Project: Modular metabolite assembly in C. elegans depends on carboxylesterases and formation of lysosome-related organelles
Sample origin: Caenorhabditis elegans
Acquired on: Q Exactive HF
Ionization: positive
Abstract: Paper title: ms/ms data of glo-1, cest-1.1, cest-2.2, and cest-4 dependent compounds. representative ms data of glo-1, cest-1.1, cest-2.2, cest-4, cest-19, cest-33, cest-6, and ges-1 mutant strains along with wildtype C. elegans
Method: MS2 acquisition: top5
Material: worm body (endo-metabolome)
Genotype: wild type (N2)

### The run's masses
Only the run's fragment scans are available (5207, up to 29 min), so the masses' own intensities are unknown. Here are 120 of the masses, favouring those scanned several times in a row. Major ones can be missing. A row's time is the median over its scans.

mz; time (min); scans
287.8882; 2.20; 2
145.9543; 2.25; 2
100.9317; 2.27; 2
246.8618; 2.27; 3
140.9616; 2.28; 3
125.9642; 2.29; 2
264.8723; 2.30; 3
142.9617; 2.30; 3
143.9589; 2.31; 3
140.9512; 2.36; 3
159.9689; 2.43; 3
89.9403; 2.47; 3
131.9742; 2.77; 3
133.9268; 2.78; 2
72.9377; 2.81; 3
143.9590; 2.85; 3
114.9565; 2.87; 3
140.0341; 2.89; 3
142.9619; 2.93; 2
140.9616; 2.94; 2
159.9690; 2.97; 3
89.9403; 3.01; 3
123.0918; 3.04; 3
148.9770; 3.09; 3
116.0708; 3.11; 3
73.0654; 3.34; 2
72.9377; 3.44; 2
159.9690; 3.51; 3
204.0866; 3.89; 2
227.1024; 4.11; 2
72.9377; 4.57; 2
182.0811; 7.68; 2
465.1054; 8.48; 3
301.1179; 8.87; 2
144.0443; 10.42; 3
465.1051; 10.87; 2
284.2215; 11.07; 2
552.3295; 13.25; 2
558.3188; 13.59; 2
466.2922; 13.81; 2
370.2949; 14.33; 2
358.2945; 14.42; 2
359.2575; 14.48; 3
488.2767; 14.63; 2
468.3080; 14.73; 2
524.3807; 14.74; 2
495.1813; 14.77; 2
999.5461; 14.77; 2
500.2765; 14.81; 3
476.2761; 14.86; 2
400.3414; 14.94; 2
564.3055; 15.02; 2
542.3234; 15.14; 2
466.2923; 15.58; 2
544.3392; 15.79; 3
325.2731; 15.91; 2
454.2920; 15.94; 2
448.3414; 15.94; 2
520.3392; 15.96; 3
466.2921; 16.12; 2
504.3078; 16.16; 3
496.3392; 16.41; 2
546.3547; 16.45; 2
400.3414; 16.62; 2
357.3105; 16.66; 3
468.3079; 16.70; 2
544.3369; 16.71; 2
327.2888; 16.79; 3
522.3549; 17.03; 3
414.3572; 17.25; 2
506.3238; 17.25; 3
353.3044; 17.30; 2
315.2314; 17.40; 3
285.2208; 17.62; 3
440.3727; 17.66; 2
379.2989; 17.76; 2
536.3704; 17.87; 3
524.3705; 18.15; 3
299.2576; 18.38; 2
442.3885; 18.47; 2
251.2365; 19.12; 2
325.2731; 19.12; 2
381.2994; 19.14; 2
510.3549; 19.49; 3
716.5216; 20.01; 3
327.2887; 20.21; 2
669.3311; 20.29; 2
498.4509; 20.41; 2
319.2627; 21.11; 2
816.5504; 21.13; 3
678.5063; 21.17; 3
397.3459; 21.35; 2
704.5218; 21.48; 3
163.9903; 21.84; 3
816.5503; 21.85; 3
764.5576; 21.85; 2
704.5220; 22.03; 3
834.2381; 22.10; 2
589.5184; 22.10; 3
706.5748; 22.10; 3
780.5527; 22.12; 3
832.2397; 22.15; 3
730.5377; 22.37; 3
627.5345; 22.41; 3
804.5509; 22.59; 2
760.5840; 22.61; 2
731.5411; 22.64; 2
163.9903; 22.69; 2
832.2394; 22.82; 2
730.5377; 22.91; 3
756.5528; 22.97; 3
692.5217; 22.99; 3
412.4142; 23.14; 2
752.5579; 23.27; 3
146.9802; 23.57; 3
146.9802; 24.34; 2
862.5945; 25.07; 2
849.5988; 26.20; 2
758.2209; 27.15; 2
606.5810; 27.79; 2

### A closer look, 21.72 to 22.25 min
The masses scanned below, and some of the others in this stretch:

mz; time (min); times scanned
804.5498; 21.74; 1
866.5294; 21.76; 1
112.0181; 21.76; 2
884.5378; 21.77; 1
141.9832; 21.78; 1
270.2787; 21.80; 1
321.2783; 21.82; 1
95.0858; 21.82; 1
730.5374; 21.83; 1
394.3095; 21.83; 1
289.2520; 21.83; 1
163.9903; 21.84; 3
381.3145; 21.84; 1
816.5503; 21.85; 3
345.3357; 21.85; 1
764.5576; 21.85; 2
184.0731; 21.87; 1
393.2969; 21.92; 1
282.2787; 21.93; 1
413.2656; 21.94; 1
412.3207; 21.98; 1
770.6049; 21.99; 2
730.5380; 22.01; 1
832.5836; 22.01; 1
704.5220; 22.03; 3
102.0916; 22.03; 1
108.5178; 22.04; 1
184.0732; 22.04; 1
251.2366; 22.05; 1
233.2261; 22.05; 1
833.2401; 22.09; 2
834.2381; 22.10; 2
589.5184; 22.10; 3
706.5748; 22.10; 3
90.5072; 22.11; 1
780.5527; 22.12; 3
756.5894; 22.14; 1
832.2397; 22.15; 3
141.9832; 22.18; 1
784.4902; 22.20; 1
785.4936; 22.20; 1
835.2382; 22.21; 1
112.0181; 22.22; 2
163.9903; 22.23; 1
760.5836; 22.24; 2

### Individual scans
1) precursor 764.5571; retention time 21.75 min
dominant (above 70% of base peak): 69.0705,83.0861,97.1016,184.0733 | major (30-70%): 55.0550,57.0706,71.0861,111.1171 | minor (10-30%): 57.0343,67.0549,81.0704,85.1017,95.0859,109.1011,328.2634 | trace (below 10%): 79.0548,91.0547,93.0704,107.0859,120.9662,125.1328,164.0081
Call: Fragments with one fitting formula: 125.1328 C9H17+, 111.1171 C8H15+, 109.1011 C8H13+, 107.0859 C8H11+, 97.1016 C7H13+, 95.0859 C7H11+, 93.0704 C7H9+, 91.0547 C7H7+, 85.1017 C6H13+, 83.0861 C6H11+, 81.0704 C6H9+, 79.0548 C6H7+, 71.0861 C5H11+, 69.0705 C5H9+, 67.0549 C5H7+, 57.0706 C4H9+.

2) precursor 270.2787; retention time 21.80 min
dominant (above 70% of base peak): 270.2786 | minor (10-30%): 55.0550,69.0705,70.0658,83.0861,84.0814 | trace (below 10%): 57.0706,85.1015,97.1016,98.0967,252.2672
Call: The ion is C17H36NO+.
Fragment ions:
  270.2786: precursor
  98.0967: C6H12N+ loss of C11H24O
  97.1016: C7H13+ loss of C10H23NO
  85.1015: C6H13+ loss of C11H23NO
  84.0814: C5H10N+ loss of C12H26O
  83.0861: C6H11+ loss of C11H25NO
  70.0658: C4H8N+
  69.0705: C5H9+
  57.0706: C4H9+
  55.0550: C4H7+

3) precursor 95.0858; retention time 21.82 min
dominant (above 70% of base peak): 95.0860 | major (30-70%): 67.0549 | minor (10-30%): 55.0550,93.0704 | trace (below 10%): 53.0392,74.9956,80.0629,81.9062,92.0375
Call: The ion is C7H11+. Possibly formed in the source.
Fragment ions:
  95.0860: precursor
  67.0549: C5H7+ loss of C2H4
  55.0550: C4H7+ loss of C3H4
  53.0392: C4H5+ loss of C3H6

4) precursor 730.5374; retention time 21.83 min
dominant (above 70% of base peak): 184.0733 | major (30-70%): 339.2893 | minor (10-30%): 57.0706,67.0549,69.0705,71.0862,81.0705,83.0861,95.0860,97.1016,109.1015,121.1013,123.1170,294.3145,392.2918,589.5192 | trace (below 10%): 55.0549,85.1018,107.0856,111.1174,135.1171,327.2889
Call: The ion is C40H77NO8P+. Likely class: Glycerophospholipids.
Fragment ions:
  589.5192: C38H69O4+ loss of C2H8NO4P
  184.0733: C5H15NO4P+
  135.1171: C10H15+
  123.1170: C9H15+
  121.1013: C9H13+
  111.1174: C8H15+
  109.1015: C8H13+
  107.0856: C8H11+
  97.1016: C7H13+
  95.0860: C7H11+
  85.1018: C6H13+
  83.0861: C6H11+
  81.0705: C6H9+
  71.0862: C5H11+
  69.0705: C5H9+
  67.0549: C5H7+
  57.0706: C4H9+
  55.0549: C4H7+

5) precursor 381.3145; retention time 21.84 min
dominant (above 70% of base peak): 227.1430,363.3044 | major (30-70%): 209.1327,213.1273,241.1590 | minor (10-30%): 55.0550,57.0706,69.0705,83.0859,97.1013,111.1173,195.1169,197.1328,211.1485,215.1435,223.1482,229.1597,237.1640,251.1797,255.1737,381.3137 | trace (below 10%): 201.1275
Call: The ion is C27H41O+.
Fragment ions:
  381.3137: precursor
  251.1797: C19H23+ loss of C8H18O
  241.1590: C17H21O+ loss of C10H20
  237.1640: C18H21+ loss of C9H20O
  229.1597: C16H21O+ loss of C11H20
  227.1430: C16H19O+ loss of C11H22
  223.1482: C17H19+ loss of C10H22O
  215.1435: C15H19O+ loss of C12H22
  213.1273: C15H17O+ loss of C12H24
  211.1485: C16H19+ loss of C11H22O
  209.1327: C16H17+ loss of C11H24O
  201.1275: C14H17O+ loss of C13H24
  197.1328: C15H17+ loss of C12H24O
  195.1169: C15H15+ loss of C12H26O
  111.1173: C8H15+
  97.1013: C7H13+
  83.0859: C6H11+
  69.0705: C5H9+
  57.0706: C4H9+
  55.0550: C4H7+

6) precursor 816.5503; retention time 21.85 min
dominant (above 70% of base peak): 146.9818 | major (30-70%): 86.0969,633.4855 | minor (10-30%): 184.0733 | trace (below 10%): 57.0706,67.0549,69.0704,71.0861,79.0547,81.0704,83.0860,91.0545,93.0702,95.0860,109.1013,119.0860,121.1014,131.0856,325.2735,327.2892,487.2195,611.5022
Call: Likely formula C45H80NO8P ([M+Na]+, ion C45H80NNaO8P+). Likely class: Glycerophospholipids.
Fragment ions:
  146.9818: C2H5NaO4P+
  95.0860: C7H11+
  86.0969: C5H12N+
  81.0704: C6H9+

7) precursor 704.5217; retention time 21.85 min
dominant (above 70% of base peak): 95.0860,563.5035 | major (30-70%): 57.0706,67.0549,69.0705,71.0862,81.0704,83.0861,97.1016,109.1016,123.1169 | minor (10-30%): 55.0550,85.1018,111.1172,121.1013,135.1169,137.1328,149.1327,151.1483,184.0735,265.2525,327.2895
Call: The ion is C38H75NO8P+. Likely class: Glycerophospholipids.
Fragment ions:
  563.5035: C36H67O4+ loss of C2H8NO4P
  327.2895: C20H39O3+
  265.2525: C18H33O+
  184.0735: C5H15NO4P+
  151.1483: C11H19+
  149.1327: C11H17+
  137.1328: C10H17+
  135.1169: C10H15+
  123.1169: C9H15+
  121.1013: C9H13+
  111.1172: C8H15+
  109.1016: C8H13+
  97.1016: C7H13+
  95.0860: C7H11+
  85.1018: C6H13+
  83.0861: C6H11+
  81.0704: C6H9+
  71.0862: C5H11+
  69.0705: C5H9+
  67.0549: C5H7+
  57.0706: C4H9+
  55.0550: C4H7+

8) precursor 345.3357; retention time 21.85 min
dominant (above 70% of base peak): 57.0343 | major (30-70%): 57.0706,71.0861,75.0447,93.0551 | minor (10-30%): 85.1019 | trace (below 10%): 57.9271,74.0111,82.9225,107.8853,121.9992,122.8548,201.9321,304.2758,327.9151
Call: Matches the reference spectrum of MG O-18:0: C21H44O3, ion [M+H]+. Belongs to ether monoacylglycerol.
Fragment ions:
  93.0551: C3H9O3+
  85.1019: C6H13+
  75.0447: C3H7O2+
  71.0861: C5H11+
  57.0706: C4H9+
  57.0343: C3H5O+

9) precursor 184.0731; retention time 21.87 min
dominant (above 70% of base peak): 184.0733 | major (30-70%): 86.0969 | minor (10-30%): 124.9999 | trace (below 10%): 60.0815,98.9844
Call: The ion is C5H15NO4P+. Possibly formed in the source.
Fragment ions:
  184.0733: precursor
  124.9999: C2H6O4P+ loss of C3H9N
  86.0969: C5H12N+ loss of H3PO4
  60.0815: C3H10N+ loss of C2H5O4P

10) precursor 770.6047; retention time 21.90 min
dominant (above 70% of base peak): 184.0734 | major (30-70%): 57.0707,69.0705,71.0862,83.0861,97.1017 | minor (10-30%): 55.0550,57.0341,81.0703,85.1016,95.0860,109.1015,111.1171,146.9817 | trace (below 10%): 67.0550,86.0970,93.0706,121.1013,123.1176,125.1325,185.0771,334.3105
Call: The ion is C44H85NO7P+. Likely class: Glycerophospholipids.
Fragment ions:
  334.3105: C22H40NO+
  184.0734: C5H15NO4P+
  125.1325: C9H17+
  123.1176: C9H15+
  121.1013: C9H13+
  111.1171: C8H15+
  109.1015: C8H13+
  97.1017: C7H13+
  95.0860: C7H11+
  93.0706: C7H9+
  86.0970: C5H12N+
  85.1016: C6H13+
  83.0861: C6H11+
  81.0703: C6H9+
  71.0862: C5H11+
  69.0705: C5H9+
  67.0550: C5H7+
  57.0707: C4H9+
  57.0341: C3H5O+
  55.0550: C4H7+

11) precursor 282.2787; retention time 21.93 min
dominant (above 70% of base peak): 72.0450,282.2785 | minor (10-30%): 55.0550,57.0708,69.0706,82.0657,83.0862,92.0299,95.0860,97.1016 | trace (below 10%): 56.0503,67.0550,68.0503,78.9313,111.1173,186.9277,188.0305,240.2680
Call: Likely formula C18H35NO ([M+H]+, ion C18H36NO+).
Fragment ions:
  282.2785: precursor
  111.1173: C8H15+ loss of C10H21NO
  97.1016: C7H13+ loss of C11H23NO
  95.0860: C7H11+ loss of C11H25NO
  83.0862: C6H11+ loss of C12H25NO
  82.0657: C5H8N+
  72.0450: C3H6NO+
  69.0706: C5H9+
  68.0503: C4H6N+
  67.0550: C5H7+
  57.0708: C4H9+
  56.0503: C3H6N+
  55.0550: C4H7+
Structure candidates for C18H35NO [M+H]+, most likely first:
  CCCCCCCCCCCCCCCC=CC=NO (in silico), p=0.16
  not listed, p=0.84

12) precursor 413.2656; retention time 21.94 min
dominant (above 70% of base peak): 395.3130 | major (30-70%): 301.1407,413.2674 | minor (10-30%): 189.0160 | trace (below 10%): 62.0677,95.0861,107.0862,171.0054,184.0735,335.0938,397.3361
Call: The ion is C24H38NaO4+. Much of the strong signal is not assigned to this ion.

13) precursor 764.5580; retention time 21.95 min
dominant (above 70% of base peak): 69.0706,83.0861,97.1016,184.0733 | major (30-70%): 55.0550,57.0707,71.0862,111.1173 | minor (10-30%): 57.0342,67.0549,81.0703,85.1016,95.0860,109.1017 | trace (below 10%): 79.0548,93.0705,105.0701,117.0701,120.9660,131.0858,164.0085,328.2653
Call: ether phosphatidylcholine; PC O-36:6; C44H78NO7P; [M+H]+.
Fragment ions:
  328.2653: C22H34NO+
  184.0733: C5H15NO4P+
  131.0858: C10H11+
  117.0701: C9H9+
  111.1173: C8H15+
  109.1017: C8H13+
  105.0701: C8H9+
  97.1016: C7H13+
  95.0860: C7H11+
  93.0705: C7H9+
  85.1016: C6H13+
  83.0861: C6H11+
  81.0703: C6H9+
  79.0548: C6H7+
  71.0862: C5H11+
  69.0706: C5H9+
  67.0549: C5H7+
  57.0707: C4H9+
  57.0342: C3H5O+
  55.0550: C4H7+

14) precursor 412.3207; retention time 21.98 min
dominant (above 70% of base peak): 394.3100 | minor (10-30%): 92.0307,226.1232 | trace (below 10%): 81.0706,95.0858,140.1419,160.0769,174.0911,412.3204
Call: The ion is C27H42NO2+.

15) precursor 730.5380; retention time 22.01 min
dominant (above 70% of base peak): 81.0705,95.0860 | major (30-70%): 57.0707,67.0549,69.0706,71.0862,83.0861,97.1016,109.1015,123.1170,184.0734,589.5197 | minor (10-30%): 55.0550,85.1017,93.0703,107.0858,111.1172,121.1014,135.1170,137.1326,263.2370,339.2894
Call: The ion is C40H77NO8P+. Likely class: Glycerophospholipids.
Fragment ions:
  589.5197: C38H69O4+ loss of C2H8NO4P
  339.2894: C21H39O3+
  263.2370: C18H31O+
  184.0734: C5H15NO4P+
  137.1326: C10H17+
  135.1170: C10H15+
  123.1170: C9H15+
  121.1014: C9H13+
  111.1172: C8H15+
  109.1015: C8H13+
  107.0858: C8H11+
  97.1016: C7H13+
  95.0860: C7H11+
  93.0703: C7H9+
  85.1017: C6H13+
  83.0861: C6H11+
  81.0705: C6H9+
  71.0862: C5H11+
  69.0706: C5H9+
  67.0549: C5H7+
  57.0707: C4H9+
  55.0550: C4H7+

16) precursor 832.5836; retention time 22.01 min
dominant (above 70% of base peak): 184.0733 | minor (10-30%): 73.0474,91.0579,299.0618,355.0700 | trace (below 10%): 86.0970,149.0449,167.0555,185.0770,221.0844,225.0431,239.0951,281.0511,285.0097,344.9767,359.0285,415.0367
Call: Level 3: PC 40:7 | C48H82NO8P | [M+H]+.
Fragment ions:
  184.0733: C5H15NO4P+
  149.0449: C5H9O5+
  86.0970: C5H12N+

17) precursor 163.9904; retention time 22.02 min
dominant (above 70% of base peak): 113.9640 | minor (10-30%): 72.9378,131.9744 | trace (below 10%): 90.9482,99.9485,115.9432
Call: Reads as inorganic or metal-containing ion.

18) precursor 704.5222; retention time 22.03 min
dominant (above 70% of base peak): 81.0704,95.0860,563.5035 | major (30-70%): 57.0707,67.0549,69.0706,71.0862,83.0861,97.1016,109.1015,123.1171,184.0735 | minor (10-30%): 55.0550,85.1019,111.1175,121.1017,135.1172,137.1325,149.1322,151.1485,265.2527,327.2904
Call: The ion is C38H75NO8P+. Likely class: Glycerophospholipids.
Fragment ions:
  563.5035: C36H67O4+ loss of C2H8NO4P
  327.2904: C20H39O3+
  265.2527: C18H33O+
  184.0735: C5H15NO4P+
  151.1485: C11H19+
  149.1322: C11H17+
  137.1325: C10H17+
  135.1172: C10H15+
  123.1171: C9H15+
  121.1017: C9H13+
  111.1175: C8H15+
  109.1015: C8H13+
  97.1016: C7H13+
  95.0860: C7H11+
  85.1019: C6H13+
  83.0861: C6H11+
  81.0704: C6H9+
  71.0862: C5H11+
  69.0706: C5H9+
  67.0549: C5H7+
  57.0707: C4H9+
  55.0550: C4H7+

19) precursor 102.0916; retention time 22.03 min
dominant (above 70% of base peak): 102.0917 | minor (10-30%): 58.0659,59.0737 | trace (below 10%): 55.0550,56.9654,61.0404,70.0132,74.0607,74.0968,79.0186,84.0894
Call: Mass differences fit C2H4 to 74.0607. Fragments with one fitting formula: 74.0968 C4H12N+, 74.0607 C3H8NO+, 58.0659 C3H8N+. Formula candidates: C5H12NO+ 0.23.

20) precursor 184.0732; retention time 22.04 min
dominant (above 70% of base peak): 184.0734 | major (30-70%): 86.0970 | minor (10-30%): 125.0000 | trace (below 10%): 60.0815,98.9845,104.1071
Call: The ion is C5H15NO4P+.
Fragment ions:
  184.0734: precursor
  125.0000: C2H6O4P+ loss of C3H9N
  86.0970: C5H12N+ loss of H3PO4
  60.0815: C3H10N+ loss of C2H5O4P

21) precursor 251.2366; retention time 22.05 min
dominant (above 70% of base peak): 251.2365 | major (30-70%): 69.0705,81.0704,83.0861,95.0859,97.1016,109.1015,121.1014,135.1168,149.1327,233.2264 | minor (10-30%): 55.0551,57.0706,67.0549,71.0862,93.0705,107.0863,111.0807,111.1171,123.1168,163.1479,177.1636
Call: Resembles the [M+H-H2O]+ spectrum of FA 18:1 (m/z 265.2526); the precursor differs by -CH2. That gives C17H31O+.
Fragment ions:
  251.2365: precursor
  233.2264: C17H29+ loss of H2O
  177.1636: C13H21+ loss of C4H10O
  163.1479: C12H19+ loss of C5H12O
  149.1327: C11H17+ loss of C6H14O
  135.1168: C10H15+ loss of C7H16O
  123.1168: C9H15+ loss of C8H16O
  121.1014: C9H13+ loss of C8H18O
  111.1171: C8H15+ loss of C9H16O
  111.0807: C7H11O+ loss of C10H20
  109.1015: C8H13+ loss of C9H18O
  107.0863: C8H11+ loss of C9H20O
  97.1016: C7H13+ loss of C10H18O
  95.0859: C7H11+ loss of C10H20O
  93.0705: C7H9+ loss of C10H22O
  83.0861: C6H11+ loss of C11H20O
  81.0704: C6H9+ loss of C11H22O
  71.0862: C5H11+ loss of C12H20O
  69.0705: C5H9+ loss of C12H22O
  67.0549: C5H7+ loss of C12H24O
  57.0706: C4H9+ loss of C13H22O
  55.0551: C4H7+ loss of C13H24O

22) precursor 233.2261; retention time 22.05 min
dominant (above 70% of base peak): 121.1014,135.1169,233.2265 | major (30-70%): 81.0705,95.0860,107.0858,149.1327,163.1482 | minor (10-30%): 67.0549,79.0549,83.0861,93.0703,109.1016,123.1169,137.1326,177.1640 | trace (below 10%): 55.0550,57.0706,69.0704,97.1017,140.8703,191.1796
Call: The ion is C17H29+.
Fragment ions:
  233.2265: precursor
  191.1796: C14H23+ loss of C3H6
  177.1640: C13H21+ loss of C4H8
  163.1482: C12H19+ loss of C5H10
  149.1327: C11H17+ loss of C6H12
  137.1326: C10H17+ loss of C7H12
  135.1169: C10H15+ loss of C7H14
  123.1169: C9H15+ loss of C8H14
  121.1014: C9H13+ loss of C8H16
  109.1016: C8H13+ loss of C9H16
  107.0858: C8H11+ loss of C9H18
  97.1017: C7H13+ loss of C10H16
  95.0860: C7H11+ loss of C10H18
  93.0703: C7H9+ loss of C10H20
  83.0861: C6H11+ loss of C11H18
  81.0705: C6H9+ loss of C11H20
  79.0549: C6H7+ loss of C11H22
  69.0704: C5H9+ loss of C12H20
  67.0549: C5H7+ loss of C12H22
  57.0706: C4H9+ loss of C13H20
  55.0550: C4H7+ loss of C13H22

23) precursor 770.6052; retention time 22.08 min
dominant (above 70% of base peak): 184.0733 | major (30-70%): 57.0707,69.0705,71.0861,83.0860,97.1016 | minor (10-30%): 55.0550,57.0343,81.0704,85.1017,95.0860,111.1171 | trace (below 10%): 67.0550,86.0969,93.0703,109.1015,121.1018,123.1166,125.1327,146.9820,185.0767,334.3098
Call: The ion is C44H85NO7P+. Likely class: Glycerophospholipids.
Fragment ions:
  184.0733: C5H15NO4P+
  111.1171: C8H15+
  109.1015: C8H13+
  97.1016: C7H13+
  95.0860: C7H11+
  86.0969: C5H12N+
  85.1017: C6H13+
  83.0860: C6H11+
  81.0704: C6H9+
  71.0861: C5H11+
  69.0705: C5H9+
  67.0550: C5H7+
  57.0707: C4H9+
  57.0343: C3H5O+
  55.0550: C4H7+

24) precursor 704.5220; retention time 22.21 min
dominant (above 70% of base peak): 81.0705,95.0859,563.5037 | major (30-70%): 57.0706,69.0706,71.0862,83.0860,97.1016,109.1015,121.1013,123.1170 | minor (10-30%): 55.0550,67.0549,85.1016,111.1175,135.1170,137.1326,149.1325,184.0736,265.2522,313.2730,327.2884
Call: The ion is C38H75NO8P+. Likely class: Glycerophospholipids.
Fragment ions:
  563.5037: C36H67O4+ loss of C2H8NO4P
  184.0736: C5H15NO4P+
  149.1325: C11H17+
  137.1326: C10H17+
  135.1170: C10H15+
  123.1170: C9H15+
  121.1013: C9H13+
  111.1175: C8H15+
  109.1015: C8H13+
  97.1016: C7H13+
  95.0859: C7H11+
  85.1016: C6H13+
  83.0860: C6H11+
  81.0705: C6H9+
  71.0862: C5H11+
  69.0706: C5H9+
  67.0549: C5H7+
  57.0706: C4H9+
  55.0550: C4H7+

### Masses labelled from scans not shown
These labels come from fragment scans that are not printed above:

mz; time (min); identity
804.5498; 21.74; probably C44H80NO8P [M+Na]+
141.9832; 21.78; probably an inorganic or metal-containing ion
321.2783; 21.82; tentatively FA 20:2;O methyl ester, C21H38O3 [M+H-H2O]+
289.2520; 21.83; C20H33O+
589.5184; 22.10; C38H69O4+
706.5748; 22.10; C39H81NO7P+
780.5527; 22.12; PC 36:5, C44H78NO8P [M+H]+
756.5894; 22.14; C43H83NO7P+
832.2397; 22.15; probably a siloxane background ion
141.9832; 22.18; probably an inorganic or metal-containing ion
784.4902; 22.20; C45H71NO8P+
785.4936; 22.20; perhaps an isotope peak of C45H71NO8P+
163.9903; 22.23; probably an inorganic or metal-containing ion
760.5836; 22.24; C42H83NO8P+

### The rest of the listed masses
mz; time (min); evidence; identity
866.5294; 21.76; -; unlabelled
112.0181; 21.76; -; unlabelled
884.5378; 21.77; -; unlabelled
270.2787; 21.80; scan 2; C17H36NO+
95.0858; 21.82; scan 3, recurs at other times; C7H11+ (perhaps background, or a peak's tail)
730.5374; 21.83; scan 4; C40H77NO8P+
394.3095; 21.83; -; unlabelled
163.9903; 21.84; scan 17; probably an inorganic or metal-containing ion
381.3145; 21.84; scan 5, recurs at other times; C27H41O+ (perhaps background, or a peak's tail)
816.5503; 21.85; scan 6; probably C45H80NO8P [M+Na]+
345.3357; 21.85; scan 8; putatively MG O-18:0, C21H44O3 [M+H]+
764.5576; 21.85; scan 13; PC O-36:6, C44H78NO7P [M+H]+
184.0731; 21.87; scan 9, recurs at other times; C5H15NO4P+ (perhaps background, or a peak's tail)
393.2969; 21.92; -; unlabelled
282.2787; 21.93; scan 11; probably C18H35NO [M+H]+
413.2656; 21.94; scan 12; probably C24H38NaO4+ (the spectrum may be mixed)
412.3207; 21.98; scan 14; probably C27H42NO2+
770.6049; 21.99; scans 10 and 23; C44H85NO7P+
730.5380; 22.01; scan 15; C40H77NO8P+
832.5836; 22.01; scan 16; PC 40:7, C48H82NO8P [M+H]+
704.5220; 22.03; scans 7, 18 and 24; C38H75NO8P+
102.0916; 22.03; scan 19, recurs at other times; unlabelled (perhaps background, or a peak's tail)
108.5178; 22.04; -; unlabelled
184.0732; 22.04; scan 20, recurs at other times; C5H15NO4P+ (perhaps background, or a peak's tail)
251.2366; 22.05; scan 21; C17H31O+
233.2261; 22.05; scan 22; C17H29+
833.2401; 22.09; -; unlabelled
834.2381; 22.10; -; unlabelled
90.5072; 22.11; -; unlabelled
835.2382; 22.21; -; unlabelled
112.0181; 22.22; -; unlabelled